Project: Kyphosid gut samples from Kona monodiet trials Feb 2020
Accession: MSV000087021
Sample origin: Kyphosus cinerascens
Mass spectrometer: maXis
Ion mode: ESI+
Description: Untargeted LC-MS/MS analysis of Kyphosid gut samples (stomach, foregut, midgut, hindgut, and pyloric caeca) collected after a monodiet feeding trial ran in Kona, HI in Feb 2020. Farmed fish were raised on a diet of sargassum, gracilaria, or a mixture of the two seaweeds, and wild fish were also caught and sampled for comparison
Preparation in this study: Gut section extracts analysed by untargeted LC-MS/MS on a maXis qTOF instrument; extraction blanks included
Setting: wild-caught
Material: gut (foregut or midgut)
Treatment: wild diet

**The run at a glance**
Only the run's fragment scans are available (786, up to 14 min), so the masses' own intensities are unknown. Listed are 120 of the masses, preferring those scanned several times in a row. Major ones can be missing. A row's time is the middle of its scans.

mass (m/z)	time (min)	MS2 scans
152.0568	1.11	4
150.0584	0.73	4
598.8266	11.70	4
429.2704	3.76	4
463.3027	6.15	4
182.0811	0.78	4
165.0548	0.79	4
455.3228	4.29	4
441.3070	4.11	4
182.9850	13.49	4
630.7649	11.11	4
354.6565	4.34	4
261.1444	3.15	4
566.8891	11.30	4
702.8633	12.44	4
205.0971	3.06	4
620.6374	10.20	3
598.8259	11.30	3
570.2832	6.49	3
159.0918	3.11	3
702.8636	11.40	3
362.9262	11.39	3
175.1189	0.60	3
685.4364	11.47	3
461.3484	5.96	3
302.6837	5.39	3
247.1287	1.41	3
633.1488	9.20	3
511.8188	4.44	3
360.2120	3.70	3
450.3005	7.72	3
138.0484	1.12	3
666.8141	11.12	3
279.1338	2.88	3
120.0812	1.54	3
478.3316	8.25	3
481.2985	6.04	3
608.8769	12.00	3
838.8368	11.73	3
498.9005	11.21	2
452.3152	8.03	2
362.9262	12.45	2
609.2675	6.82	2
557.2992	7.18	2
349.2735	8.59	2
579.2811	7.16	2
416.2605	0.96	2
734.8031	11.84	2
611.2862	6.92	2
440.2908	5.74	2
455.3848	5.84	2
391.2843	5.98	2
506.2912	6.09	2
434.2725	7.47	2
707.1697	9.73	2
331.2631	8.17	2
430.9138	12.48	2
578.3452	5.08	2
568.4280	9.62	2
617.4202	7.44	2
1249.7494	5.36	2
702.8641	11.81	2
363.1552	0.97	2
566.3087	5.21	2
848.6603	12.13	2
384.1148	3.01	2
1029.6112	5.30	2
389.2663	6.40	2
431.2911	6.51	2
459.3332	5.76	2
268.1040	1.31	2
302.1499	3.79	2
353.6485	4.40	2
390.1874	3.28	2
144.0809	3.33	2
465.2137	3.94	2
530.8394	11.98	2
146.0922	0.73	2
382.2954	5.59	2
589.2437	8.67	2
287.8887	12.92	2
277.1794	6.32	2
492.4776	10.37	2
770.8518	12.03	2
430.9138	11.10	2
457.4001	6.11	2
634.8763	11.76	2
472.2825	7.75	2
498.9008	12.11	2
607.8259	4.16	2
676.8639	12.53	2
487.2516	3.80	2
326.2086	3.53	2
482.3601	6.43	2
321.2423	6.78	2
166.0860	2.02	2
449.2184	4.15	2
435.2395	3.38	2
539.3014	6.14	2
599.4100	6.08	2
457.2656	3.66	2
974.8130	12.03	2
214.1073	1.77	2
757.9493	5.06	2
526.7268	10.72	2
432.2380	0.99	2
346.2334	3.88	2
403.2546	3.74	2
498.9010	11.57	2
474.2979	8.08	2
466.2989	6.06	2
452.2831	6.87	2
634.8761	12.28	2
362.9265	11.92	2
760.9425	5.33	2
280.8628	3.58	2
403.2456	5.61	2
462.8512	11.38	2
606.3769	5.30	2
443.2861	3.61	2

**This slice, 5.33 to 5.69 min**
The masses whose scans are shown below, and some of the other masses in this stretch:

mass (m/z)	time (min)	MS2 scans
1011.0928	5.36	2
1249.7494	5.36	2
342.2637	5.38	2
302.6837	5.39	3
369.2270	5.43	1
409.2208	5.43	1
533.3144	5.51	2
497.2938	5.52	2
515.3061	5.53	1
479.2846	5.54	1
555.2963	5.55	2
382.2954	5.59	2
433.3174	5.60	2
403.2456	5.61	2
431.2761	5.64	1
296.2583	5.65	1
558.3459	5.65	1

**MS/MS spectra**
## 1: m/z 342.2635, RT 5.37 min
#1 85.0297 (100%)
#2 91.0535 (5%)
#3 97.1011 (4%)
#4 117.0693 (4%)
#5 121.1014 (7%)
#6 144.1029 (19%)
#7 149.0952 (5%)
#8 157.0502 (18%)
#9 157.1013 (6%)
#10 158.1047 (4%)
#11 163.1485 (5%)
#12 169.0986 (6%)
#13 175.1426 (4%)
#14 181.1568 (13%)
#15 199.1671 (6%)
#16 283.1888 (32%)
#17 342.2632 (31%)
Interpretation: Small ions: 163.1485 C12H19+, 157.0502 C7H9O4+, 121.1014 C9H13+. No confident formula. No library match.

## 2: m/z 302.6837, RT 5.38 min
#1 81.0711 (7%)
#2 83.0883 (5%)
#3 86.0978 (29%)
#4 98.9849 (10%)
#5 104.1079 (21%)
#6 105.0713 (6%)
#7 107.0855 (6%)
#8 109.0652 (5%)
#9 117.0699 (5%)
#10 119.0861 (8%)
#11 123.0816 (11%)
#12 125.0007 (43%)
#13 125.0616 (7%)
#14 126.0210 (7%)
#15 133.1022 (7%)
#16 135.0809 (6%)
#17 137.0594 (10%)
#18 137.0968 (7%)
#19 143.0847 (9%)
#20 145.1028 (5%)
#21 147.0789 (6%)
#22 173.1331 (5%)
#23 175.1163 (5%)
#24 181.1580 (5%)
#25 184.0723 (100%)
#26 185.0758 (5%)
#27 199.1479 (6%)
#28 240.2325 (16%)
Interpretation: No confident formula. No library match.

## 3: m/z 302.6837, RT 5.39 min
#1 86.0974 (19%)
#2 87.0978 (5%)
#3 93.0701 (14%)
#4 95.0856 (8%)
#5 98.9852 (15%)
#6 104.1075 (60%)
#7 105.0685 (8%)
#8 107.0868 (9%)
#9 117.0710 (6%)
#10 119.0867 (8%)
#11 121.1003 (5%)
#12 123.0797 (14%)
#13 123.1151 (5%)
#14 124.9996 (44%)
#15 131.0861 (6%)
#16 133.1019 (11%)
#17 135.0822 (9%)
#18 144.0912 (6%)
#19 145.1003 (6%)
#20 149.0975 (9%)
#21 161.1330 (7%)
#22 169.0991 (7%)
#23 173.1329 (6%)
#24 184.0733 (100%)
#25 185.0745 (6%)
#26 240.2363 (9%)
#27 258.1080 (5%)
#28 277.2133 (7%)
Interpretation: Small ions: 95.0856 C7H11+, 93.0701 C7H9+. No confident formula. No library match.

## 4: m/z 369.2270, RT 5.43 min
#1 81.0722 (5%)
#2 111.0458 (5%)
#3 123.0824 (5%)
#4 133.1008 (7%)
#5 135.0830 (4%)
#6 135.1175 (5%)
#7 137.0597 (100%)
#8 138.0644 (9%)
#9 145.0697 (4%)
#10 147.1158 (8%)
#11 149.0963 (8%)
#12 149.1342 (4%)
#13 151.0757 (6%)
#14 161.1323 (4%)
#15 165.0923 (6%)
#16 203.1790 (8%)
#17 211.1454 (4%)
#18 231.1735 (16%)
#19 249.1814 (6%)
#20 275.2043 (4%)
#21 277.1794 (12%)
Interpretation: Ion formula probably C20H33O6+. This ion alone may not settle the call.

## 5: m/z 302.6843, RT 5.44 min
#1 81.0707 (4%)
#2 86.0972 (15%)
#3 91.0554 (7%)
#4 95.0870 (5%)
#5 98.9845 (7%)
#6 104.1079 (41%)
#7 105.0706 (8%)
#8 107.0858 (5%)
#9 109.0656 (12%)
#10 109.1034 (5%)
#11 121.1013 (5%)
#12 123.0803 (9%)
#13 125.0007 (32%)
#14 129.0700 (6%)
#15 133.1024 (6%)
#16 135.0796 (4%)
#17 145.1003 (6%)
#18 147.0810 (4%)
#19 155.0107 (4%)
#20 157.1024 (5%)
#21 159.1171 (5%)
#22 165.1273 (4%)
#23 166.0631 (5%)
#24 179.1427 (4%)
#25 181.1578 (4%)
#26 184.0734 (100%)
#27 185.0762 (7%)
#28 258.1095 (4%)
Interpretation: No confident formula. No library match.

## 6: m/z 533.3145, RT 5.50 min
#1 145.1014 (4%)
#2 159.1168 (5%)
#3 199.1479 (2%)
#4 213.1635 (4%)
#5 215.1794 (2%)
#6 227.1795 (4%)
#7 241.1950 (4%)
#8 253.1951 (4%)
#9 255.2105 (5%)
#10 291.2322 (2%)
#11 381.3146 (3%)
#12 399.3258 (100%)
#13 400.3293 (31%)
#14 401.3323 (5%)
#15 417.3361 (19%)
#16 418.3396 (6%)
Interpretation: The ion is C27H49O8S+.

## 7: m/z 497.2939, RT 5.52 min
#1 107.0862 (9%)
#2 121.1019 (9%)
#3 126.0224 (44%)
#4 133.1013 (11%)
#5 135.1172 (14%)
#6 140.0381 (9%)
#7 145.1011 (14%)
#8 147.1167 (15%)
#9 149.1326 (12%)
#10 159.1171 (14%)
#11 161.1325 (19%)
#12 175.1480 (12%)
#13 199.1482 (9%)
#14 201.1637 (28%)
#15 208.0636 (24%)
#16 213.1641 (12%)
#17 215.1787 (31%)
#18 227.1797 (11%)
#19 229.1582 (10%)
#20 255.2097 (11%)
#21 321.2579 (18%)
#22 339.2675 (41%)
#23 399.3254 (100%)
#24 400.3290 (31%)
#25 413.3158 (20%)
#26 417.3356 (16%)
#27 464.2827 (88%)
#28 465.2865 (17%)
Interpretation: [M+H-2H2O]+ of C27H48O8S: 5b-Cyprinol sulfate, CC(CCCC(CO)COS(=O)(=O)O)C1CCC2C3C(O)CC4CC(O)CCC4(C)C3CC(O)C12C, or an isomer much like it.

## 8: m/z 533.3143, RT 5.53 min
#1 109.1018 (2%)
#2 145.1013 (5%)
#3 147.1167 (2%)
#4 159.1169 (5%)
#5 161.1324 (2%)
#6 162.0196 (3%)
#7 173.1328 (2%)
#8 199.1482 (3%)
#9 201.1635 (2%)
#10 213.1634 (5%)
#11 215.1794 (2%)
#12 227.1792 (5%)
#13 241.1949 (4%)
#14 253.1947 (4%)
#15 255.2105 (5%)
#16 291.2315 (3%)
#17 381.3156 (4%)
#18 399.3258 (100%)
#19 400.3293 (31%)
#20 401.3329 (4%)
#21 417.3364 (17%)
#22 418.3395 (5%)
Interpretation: Peaks explained: 255.2105 C19H27+, 213.1634 C16H21+, 159.1169 C12H15+, 145.1013 C11H13+. The ion is C27H49O8S+.

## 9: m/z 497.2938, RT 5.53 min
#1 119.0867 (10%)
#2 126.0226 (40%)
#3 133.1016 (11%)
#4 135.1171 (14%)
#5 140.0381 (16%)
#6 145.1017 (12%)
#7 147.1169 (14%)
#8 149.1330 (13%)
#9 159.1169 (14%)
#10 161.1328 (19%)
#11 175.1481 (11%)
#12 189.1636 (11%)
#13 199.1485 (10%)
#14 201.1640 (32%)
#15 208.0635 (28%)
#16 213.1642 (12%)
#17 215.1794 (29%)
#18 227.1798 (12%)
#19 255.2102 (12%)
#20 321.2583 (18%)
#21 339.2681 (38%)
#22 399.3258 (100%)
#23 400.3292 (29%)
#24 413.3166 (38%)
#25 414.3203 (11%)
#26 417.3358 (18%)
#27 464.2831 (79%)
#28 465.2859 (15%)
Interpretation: Likely 5b-Cyprinol sulfate, CC(CCCC(CO)COS(=O)(=O)O)C1CCC2C3C(O)CC4CC(O)CCC4(C)C3CC(O)C12C or a close isomer (C27H48O8S, [M+H-2H2O]+). Class: Steroids and steroid derivatives. This scan alone may not settle the call.

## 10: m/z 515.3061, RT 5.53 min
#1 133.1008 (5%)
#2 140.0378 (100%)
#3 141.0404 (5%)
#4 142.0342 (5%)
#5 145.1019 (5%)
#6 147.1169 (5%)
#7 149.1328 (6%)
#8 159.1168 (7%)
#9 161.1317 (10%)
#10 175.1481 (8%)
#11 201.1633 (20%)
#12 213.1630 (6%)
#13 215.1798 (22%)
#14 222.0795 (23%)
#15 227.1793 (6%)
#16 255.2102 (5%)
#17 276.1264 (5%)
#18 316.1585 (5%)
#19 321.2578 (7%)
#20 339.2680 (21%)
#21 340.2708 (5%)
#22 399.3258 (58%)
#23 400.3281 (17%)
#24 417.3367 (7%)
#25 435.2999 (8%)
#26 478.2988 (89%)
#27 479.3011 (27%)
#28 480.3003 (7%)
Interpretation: Ion formula probably C27H47O7S+.

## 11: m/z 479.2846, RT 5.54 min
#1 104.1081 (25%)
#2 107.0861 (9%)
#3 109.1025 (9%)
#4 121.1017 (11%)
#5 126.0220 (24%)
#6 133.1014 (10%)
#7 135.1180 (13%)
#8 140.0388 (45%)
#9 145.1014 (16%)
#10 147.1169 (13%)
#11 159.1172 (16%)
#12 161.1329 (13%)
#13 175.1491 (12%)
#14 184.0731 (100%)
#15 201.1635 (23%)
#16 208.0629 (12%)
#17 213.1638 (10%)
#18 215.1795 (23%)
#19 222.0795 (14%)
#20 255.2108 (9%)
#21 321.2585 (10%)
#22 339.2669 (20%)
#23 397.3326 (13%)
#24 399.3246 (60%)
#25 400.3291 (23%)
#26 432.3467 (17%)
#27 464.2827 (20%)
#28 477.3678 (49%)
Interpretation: Small ions: 161.1329 C12H17+, 159.1172 C12H15+, 147.1169 C11H15+, 145.1014 C11H13+, 121.1017 C9H13+. No confident formula. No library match.

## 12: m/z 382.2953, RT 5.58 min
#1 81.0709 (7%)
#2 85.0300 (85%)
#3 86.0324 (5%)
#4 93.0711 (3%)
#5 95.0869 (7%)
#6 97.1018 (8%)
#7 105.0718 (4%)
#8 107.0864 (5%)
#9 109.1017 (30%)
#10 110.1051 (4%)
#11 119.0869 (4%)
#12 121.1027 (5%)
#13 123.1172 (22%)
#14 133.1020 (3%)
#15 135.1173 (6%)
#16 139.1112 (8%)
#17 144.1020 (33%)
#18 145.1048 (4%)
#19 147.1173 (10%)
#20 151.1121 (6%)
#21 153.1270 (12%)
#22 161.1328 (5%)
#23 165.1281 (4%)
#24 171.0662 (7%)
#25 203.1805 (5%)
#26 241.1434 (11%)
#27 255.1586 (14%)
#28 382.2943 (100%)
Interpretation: Peaks explained: 153.1270 C10H17O+, 144.1020 C7H14NO2+, 123.1172 C9H15+, 109.1017 C8H13+. The ion is C22H40NO4+.

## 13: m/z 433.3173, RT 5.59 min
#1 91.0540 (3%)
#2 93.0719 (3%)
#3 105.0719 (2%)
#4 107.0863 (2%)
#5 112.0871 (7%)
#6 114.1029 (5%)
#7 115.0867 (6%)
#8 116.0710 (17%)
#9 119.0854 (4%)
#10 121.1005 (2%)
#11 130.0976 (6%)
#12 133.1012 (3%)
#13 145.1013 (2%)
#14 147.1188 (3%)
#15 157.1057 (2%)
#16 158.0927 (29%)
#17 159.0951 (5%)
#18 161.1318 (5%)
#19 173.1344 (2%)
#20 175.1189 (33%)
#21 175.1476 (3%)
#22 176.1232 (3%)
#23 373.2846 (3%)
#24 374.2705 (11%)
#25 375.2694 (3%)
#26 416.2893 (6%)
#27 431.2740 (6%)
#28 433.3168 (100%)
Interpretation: Ion C24H41N4O3+, likely [M+H]+ of C24H40N4O3; structure open. Class: Carboxylic acids and derivatives.

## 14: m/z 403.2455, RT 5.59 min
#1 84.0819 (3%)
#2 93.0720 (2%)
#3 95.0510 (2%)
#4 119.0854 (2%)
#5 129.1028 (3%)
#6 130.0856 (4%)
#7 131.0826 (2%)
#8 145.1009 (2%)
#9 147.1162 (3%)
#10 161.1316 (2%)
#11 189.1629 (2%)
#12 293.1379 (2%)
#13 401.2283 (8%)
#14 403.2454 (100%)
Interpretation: Small ions: 129.1028 C6H13N2O+, 119.0854 C9H11+. No confident formula. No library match.

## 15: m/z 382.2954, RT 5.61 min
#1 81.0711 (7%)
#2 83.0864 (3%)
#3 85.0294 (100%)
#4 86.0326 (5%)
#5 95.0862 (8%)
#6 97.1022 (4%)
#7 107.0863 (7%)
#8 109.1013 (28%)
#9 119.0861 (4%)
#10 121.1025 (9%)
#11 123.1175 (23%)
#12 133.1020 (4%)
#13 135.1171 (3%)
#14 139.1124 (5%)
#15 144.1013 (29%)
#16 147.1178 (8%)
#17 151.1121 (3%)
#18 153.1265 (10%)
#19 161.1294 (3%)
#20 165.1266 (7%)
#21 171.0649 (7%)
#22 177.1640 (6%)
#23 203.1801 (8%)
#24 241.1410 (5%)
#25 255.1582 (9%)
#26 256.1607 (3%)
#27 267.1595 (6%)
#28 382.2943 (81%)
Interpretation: Lipid: CAR 15:2 (C22H39NO4, [M+H]+).

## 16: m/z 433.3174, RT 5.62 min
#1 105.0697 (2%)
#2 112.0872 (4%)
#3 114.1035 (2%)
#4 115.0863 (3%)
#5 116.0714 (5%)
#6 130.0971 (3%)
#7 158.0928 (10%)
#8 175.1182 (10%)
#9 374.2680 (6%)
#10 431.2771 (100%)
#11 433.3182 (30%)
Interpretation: The ion is C24H41N4O3+. This scan alone may not settle the call. Some main peaks are unassigned, so the spectrum may be mixed.

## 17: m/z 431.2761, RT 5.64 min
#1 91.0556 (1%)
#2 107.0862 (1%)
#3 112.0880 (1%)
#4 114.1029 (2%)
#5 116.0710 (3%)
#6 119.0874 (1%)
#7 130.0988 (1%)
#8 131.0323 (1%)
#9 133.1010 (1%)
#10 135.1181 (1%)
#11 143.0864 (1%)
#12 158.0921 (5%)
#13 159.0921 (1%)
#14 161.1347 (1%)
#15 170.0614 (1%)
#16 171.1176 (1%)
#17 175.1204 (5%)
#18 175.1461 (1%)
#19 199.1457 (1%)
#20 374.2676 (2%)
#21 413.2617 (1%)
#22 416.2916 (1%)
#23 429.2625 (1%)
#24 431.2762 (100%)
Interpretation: The ion is C24H40NaO5+. This scan alone may not settle the call.

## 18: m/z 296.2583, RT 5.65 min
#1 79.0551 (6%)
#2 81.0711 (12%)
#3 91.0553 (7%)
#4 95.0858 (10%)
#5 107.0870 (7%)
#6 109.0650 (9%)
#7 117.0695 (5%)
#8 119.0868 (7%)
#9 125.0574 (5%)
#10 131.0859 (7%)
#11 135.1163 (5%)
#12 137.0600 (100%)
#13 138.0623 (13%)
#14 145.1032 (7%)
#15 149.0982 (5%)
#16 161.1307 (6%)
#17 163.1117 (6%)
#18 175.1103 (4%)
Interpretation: The ion is C18H34NO2+.

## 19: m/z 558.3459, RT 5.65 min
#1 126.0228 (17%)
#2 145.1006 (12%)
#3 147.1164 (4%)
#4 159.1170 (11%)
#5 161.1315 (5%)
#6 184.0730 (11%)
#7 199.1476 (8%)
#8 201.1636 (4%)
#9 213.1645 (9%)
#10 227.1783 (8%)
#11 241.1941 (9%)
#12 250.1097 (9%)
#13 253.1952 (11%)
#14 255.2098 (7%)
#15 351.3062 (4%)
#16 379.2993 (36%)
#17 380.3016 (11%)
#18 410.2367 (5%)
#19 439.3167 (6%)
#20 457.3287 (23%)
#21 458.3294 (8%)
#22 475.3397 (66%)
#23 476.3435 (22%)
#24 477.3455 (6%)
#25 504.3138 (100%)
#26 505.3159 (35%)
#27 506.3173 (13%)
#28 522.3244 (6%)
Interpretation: Tentatively CC(CCCC(C)C1CCC2C3C(O)CC4CC(O)CCC4(C)C3CC(O)C12C)C(=O)NCCS(=O)(=O)O or a related isomer (C29H51NO7S, [M+H]+). Class: Steroids and steroid derivatives.
Candidates for C29H51NO7S [M+H]+, with the chance of each:
  CC(CCCC(C)C1CCC2C3C(O)CC4CC(O)CCC4(C)C3CC(O)C12C)C(=O)NCCS(=O)(=O)O 0.39
  none of these 0.61

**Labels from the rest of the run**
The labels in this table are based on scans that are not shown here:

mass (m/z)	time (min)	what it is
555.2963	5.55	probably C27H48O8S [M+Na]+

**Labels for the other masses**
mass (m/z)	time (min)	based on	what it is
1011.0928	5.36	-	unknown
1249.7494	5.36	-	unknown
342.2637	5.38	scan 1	unknown
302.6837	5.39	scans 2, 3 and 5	unknown
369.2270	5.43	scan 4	tentatively C20H33O6+
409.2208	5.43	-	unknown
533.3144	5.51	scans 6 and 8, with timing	probably [M+H]+ of the molecule that gives 555.2963 (C27H48O8S)
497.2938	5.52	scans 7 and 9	likely 5b-Cyprinol sulfate or an isomer, C27H48O8S [M+H-2H2O]+
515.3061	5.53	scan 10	tentatively C27H47O7S+
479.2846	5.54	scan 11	unknown
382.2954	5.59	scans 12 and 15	CAR 15:2, C22H39NO4 [M+H]+
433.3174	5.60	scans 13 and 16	probably C24H40N4O3 [M+H]+
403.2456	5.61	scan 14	unknown
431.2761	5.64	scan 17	probably C24H40NaO5+
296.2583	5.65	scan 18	C18H34NO2+
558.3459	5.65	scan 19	tentatively CC(CCCC(C)C1CCC2C3C(O)CC4CC(O)CCC4(C)C3CC(O)C12C)C(=O)NCCS(=O)(=O)O or an isomer, C29H51NO7S [M+H]+

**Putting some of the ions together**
- At 5.55 min, 2 masses probably come from one molecule, C27H48O8S: 555.2963 [M+Na]+ and 533.3144 [M+H]+.